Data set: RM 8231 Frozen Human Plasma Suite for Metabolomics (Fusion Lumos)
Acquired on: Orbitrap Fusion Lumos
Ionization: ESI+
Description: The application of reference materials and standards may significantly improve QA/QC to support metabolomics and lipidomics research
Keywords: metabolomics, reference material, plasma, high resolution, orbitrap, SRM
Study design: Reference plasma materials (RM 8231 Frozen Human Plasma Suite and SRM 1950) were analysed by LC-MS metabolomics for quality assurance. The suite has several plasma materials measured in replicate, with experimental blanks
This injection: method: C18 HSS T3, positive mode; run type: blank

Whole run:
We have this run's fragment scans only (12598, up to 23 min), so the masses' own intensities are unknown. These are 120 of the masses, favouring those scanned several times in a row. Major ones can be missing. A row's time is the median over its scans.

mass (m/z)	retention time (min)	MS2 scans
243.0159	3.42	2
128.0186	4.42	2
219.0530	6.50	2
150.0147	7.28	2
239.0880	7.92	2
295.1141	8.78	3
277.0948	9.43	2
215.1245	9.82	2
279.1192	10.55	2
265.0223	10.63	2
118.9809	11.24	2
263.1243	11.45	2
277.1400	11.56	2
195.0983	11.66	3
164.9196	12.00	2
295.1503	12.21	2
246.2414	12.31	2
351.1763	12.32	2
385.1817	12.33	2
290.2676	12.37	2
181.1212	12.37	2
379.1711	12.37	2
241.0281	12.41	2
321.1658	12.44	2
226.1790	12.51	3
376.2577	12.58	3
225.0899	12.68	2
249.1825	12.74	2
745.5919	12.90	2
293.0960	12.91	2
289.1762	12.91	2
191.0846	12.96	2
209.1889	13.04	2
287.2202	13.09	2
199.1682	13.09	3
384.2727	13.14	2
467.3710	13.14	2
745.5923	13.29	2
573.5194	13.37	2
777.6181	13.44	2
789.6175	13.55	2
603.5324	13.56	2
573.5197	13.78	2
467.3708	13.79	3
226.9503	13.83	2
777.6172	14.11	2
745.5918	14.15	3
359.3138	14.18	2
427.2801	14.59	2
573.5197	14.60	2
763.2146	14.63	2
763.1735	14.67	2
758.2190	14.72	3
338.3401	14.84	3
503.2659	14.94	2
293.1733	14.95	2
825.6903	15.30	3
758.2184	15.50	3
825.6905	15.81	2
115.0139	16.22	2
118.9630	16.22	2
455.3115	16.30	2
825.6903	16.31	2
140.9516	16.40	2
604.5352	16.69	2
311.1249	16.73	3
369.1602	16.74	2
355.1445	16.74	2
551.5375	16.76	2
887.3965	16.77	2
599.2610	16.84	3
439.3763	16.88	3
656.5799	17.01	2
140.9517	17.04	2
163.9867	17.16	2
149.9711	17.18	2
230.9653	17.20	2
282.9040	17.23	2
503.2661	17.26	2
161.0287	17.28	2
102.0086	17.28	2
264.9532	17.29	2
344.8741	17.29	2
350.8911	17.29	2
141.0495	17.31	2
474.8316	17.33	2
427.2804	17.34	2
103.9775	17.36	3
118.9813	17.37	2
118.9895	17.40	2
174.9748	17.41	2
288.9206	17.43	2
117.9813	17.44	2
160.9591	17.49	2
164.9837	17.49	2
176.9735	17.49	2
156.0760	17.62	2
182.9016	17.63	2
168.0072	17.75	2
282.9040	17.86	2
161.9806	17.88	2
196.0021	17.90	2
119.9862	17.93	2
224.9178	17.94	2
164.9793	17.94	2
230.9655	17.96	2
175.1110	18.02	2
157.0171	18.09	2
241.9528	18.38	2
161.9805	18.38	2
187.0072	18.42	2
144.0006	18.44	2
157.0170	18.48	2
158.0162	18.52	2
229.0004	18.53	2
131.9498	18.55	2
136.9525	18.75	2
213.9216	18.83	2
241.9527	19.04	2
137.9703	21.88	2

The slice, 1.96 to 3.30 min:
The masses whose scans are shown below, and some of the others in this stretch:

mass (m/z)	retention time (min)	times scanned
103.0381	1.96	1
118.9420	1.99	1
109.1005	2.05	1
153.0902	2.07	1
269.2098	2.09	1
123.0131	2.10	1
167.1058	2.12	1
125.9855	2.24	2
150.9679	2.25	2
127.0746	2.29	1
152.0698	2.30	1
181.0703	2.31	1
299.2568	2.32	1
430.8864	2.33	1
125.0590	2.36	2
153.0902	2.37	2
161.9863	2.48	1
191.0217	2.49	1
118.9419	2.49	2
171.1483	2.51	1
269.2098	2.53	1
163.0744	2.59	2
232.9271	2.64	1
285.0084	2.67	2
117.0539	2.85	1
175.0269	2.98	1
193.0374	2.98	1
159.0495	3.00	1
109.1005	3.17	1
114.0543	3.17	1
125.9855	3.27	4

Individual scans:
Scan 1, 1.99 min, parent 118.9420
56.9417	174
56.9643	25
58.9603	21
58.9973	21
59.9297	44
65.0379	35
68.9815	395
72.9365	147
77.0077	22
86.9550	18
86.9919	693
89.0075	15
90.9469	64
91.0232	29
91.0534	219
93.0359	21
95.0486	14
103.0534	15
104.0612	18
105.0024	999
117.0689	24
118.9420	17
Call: Losses from the precursor: CH2O2 to 72.9365.

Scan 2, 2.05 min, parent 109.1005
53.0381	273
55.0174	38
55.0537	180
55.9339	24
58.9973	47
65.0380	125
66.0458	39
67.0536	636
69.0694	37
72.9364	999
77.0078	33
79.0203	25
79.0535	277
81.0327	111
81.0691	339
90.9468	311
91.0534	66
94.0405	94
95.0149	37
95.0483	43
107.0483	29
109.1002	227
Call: The ion is C8H13+. Possibly formed in the source. (p = 0.99).
Peak formulas, by exact mass:
  109.1002 C8H13+ (precursor)
  81.0691 C6H9+ loss of C2H4
  79.0535 C6H7+ loss of C2H6
  67.0536 C5H7+ loss of C3H6
  65.0380 C5H5+ loss of C3H8
  55.0537 C4H7+ loss of C4H6
  53.0381 C4H5+ loss of C4H8

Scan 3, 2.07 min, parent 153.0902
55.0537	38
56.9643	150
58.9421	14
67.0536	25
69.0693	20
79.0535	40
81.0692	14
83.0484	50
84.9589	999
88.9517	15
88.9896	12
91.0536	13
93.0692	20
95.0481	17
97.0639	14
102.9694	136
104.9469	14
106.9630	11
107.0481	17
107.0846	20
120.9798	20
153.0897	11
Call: Tentative composition C9H13O2+. This ion alone may not settle the call. Much of the strong signal is not assigned to this ion.

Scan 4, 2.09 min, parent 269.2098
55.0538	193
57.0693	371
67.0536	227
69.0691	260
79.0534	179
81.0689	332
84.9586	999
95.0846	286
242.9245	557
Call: Tentative composition C16H29O3+. (p = 0.68).
Peak formulas, by exact mass:
  95.0846 C7H11+
  81.0689 C6H9+
  79.0534 C6H7+
  69.0691 C5H9+
  67.0536 C5H7+
  57.0693 C4H9+
  55.0538 C4H7+

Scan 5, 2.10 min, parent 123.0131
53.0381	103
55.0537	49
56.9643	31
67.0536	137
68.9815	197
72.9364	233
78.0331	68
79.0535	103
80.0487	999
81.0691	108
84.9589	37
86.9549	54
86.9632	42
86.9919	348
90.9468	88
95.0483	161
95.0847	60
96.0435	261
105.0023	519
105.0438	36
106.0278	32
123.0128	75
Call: Losses from the precursor: H2O to 105.0023, 2 H2O to 86.9919, 3 H2O to 68.9815. Low-mass fragments fit 78.0331 C5H4N+.

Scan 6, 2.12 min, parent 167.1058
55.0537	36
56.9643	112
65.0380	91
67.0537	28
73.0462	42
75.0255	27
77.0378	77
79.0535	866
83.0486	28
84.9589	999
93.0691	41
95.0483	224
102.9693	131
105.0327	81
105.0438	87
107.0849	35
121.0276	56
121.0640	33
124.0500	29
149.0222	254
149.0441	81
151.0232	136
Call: The ion is C10H15O2+. Much of the strong signal is not assigned to this ion.

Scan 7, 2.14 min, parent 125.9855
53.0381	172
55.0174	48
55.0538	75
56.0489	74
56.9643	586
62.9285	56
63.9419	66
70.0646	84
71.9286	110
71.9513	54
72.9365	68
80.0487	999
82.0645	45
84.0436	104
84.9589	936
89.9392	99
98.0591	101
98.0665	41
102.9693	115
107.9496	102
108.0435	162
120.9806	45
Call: Reads as inorganic or metal-containing ion. This scan alone may not settle the call. (p = 0.78)

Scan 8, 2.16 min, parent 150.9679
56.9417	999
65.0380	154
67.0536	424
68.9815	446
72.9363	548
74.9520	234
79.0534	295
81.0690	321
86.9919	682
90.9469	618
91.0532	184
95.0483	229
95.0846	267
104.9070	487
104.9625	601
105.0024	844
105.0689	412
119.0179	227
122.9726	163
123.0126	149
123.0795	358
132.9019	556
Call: Reads as iron adduct ion (FeC2H7O4+). (p = 0.97)

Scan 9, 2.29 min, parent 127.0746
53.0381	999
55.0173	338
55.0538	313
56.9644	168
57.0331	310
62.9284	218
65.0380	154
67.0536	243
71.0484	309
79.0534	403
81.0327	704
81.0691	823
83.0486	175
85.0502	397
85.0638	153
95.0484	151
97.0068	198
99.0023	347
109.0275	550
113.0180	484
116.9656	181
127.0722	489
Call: Ion C7H11O2+, likely [M+H]+ of C7H10O2; structure open. (p = 0.82).
Peak formulas, by exact mass:
  95.0484 C6H7O+ loss of CH4O
  85.0638 C5H9O+ loss of C2H2O
  83.0486 C5H7O+ loss of C2H4O
  81.0691 C6H9+ loss of CH2O2
  81.0327 C5H5O+ loss of C2H6O
  79.0534 C6H7+ loss of CH4O2
  71.0484 C4H7O+ loss of C3H4O
  67.0536 C5H7+ loss of C2H4O2
  65.0380 C5H5+ loss of C2H6O2
  57.0331 C3H5O+ loss of C4H6O
  55.0538 C4H7+ loss of C3H4O2
  55.0173 C3H3O+ loss of C4H8O
  53.0381 C4H5+ loss of C3H6O2

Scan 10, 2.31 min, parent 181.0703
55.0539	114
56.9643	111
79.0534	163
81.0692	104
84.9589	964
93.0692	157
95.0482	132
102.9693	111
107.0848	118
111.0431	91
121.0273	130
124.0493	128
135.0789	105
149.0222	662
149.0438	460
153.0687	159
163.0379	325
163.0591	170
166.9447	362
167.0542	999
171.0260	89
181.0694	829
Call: Ion C7H9N4O2+, likely [M+H]+ of C7H8N4O2; structure open.

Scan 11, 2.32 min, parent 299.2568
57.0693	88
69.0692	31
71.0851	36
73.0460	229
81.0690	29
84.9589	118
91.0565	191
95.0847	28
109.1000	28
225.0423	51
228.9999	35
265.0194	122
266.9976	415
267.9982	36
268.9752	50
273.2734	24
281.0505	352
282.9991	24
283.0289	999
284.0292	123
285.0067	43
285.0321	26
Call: Tentative composition C18H35O3+. This ion alone may not settle the call.

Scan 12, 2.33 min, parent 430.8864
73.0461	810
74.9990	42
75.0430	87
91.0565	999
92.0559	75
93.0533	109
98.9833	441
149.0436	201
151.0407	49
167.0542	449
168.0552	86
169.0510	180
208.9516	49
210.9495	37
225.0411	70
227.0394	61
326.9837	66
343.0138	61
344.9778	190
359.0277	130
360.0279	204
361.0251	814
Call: Low-mass fragments fit 93.0533 C3H9O3+, 75.0430 C3H7O2+.

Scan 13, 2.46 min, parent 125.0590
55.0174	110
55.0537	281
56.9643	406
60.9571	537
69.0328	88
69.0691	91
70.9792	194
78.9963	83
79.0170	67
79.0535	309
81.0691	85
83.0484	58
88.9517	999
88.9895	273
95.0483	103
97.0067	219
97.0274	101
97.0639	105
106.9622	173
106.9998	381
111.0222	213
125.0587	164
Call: Tentative composition C7H9O2+. This ion alone may not settle the call. Much of the strong signal is not assigned to this ion.

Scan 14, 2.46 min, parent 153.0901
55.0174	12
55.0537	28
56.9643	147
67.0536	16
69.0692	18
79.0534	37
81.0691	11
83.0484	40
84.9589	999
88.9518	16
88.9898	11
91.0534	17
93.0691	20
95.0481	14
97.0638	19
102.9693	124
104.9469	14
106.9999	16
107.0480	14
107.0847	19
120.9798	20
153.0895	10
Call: Tentative composition C9H13O2+. This spectrum alone may not be enough to confirm it. Much of the strong signal is not assigned to this ion.

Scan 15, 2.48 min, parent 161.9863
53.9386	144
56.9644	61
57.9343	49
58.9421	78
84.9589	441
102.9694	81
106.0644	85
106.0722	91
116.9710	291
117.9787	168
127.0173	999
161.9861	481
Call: Likely 3,4-dichloroaniline, Nc1ccc(Cl)c(Cl)c1 (C6H5Cl2N, [M+H]+).

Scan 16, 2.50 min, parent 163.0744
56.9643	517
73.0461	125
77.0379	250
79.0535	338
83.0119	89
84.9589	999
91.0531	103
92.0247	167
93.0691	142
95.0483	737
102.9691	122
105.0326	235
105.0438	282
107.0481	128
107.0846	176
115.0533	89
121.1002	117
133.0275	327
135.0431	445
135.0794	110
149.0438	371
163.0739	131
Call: The ion is C10H11O2+. (p = 1.00).
Peak formulas, by exact mass:
  163.0739 C10H11O2+ (precursor)
  135.0794 C9H11O+ loss of CO
  135.0431 C8H7O2+ loss of C2H4
  133.0275 C8H5O2+ loss of C2H6
  115.0533 C9H7+ loss of CH4O2
  107.0846 C8H11+ loss of C2O2
  107.0481 C7H7O+ loss of C3H4O
  105.0326 C7H5O+ loss of C3H6O
  95.0483 C6H7O+ loss of C4H4O
  93.0691 C7H9+ loss of C3H2O2
  92.0247 C6H4O+•
  91.0531 C7H7+ loss of C3H4O2
  83.0119 C4H3O2+ loss of C6H8
  79.0535 C6H7+ loss of C4H4O2
  77.0379 C6H5+ loss of C4H6O2
Ranked candidates:
  Allyl benzoate, C=CCOC(=O)c1ccccc1 as [M+H]+: 0.08
  Ethyl 2-methoxybenzoate, CCOC(=O)c1ccccc1OC as [M+H-H2O]+: 0.06
  something else: 0.86

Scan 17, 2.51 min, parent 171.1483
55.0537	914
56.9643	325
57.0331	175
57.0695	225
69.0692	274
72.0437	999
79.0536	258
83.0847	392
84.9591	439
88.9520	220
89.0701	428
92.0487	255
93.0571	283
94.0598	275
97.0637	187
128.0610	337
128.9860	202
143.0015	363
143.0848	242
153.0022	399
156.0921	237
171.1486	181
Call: Ion C9H19N2O+, likely [M+H]+ of C9H18N2O; structure open. (p = 0.84).
Peak formulas, by exact mass:
  171.1486 C9H19N2O+ (precursor)
  97.0637 C6H9O+ loss of C3H10N2
  93.0571 C6H7N+•
  92.0487 C6H6N+
  89.0701 C3H9N2O+ loss of C6H10
  83.0847 C6H11+ loss of C3H8N2O
  79.0536 C6H7+
  72.0437 C3H6NO+ loss of C6H13N
  69.0692 C5H9+
  57.0695 C4H9+
  57.0331 C3H5O+
  55.0537 C4H7+
Ranked candidates for C9H18N2O [M+H]+:
  3-Cyclohexyl-1,1-dimethylurea, CN(C)C(=O)NC1CCCCC1: 0.18
  something else: 0.82

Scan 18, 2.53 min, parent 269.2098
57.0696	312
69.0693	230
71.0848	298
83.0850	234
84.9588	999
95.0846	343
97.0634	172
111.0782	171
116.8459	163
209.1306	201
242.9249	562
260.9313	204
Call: Tentative composition C16H29O3+.

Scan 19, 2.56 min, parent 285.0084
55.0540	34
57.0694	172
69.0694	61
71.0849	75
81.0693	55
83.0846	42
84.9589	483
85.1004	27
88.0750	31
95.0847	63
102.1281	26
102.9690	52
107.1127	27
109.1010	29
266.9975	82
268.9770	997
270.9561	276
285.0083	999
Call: Low-mass fragments fit 81.0693 C6H9+, 71.0849 C5H11+, 69.0694 C5H9+, 57.0694 C4H9+.

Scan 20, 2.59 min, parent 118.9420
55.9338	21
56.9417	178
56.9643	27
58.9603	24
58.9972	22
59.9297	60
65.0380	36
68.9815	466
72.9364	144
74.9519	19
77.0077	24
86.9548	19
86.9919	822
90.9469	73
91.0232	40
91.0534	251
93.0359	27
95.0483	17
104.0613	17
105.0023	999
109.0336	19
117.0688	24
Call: Losses from the precursor: CH2O2 to 72.9364.

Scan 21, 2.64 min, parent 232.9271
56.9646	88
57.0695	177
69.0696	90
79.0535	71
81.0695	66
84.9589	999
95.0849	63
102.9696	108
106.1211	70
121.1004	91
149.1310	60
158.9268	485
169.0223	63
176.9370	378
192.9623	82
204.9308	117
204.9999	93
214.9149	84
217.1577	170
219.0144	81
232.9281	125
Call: Losses from the precursor: CO to 204.9308, C2H2O3 to 158.9268.

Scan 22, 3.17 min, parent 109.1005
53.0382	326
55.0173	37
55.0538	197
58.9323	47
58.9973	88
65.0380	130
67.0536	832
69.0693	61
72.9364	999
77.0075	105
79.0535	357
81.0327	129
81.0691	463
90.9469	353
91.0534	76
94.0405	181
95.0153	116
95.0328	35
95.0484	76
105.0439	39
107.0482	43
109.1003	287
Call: The ion is C8H13+. Possibly formed in the source. (p = 0.99).
Peak formulas, by exact mass:
  109.1003 C8H13+ (precursor)
  81.0691 C6H9+ loss of C2H4
  79.0535 C6H7+ loss of C2H6
  69.0693 C5H9+ loss of C3H4
  67.0536 C5H7+ loss of C3H6
  65.0380 C5H5+ loss of C3H8
  55.0538 C4H7+ loss of C4H6
  53.0382 C4H5+ loss of C4H8

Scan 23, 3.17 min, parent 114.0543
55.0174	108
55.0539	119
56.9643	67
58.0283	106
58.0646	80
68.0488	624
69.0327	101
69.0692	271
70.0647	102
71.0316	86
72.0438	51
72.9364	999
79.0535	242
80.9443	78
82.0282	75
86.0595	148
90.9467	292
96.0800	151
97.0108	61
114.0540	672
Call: Ion C5H8NO2+, likely [M+H]+ of C5H7NO2; structure open.

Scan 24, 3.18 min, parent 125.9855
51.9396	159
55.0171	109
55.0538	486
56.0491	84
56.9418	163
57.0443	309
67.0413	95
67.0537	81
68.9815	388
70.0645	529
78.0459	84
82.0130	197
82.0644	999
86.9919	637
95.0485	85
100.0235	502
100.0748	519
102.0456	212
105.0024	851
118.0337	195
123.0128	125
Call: Unassigned.

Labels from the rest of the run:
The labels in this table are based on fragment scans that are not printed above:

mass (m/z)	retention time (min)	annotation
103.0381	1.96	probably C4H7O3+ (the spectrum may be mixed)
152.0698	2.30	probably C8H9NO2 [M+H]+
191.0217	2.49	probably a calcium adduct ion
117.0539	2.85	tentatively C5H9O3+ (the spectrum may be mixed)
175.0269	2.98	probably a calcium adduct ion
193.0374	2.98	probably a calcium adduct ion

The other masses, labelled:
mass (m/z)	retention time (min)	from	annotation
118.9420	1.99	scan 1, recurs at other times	unlabelled (perhaps background, or a peak's tail)
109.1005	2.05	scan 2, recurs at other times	C8H13+ (perhaps background, or a peak's tail)
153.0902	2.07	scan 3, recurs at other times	tentatively C9H13O2+ (the spectrum may be mixed) (perhaps background, or a peak's tail)
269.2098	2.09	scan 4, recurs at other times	tentatively C16H29O3+ (perhaps background, or a peak's tail)
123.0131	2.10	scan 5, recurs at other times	unlabelled (perhaps background, or a peak's tail)
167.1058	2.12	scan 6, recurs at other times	probably C10H15O2+ (the spectrum may be mixed) (perhaps background, or a peak's tail)
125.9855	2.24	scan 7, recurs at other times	probably an inorganic or metal-containing ion (perhaps background, or a peak's tail)
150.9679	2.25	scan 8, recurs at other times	probably an iron adduct ion (perhaps background, or a peak's tail)
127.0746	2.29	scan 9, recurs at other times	probably C7H10O2 [M+H]+ (perhaps background, or a peak's tail)
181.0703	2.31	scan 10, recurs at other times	probably C7H8N4O2 [M+H]+ (perhaps background, or a peak's tail)
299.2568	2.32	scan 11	tentatively C18H35O3+
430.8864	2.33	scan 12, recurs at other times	unlabelled (perhaps background, or a peak's tail)
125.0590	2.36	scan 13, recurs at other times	tentatively C7H9O2+ (the spectrum may be mixed) (perhaps background, or a peak's tail)
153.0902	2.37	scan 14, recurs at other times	tentatively C9H13O2+ (the spectrum may be mixed) (perhaps background, or a peak's tail)
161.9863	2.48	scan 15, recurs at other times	likely 3,4-dichloroaniline, C6H5Cl2N [M+H]+ (perhaps background, or a peak's tail)
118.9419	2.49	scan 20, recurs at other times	unlabelled (perhaps background, or a peak's tail)
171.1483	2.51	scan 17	probably C9H18N2O [M+H]+
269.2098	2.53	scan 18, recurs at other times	tentatively C16H29O3+ (perhaps background, or a peak's tail)
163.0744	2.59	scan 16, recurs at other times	C10H11O2+ (perhaps background, or a peak's tail)
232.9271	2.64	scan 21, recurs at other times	unlabelled (perhaps background, or a peak's tail)
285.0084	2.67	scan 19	unlabelled
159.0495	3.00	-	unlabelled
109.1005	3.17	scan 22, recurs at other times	C8H13+ (perhaps background, or a peak's tail)
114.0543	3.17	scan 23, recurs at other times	probably C5H7NO2 [M+H]+ (perhaps background, or a peak's tail)
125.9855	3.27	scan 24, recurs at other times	unlabelled (perhaps background, or a peak's tail)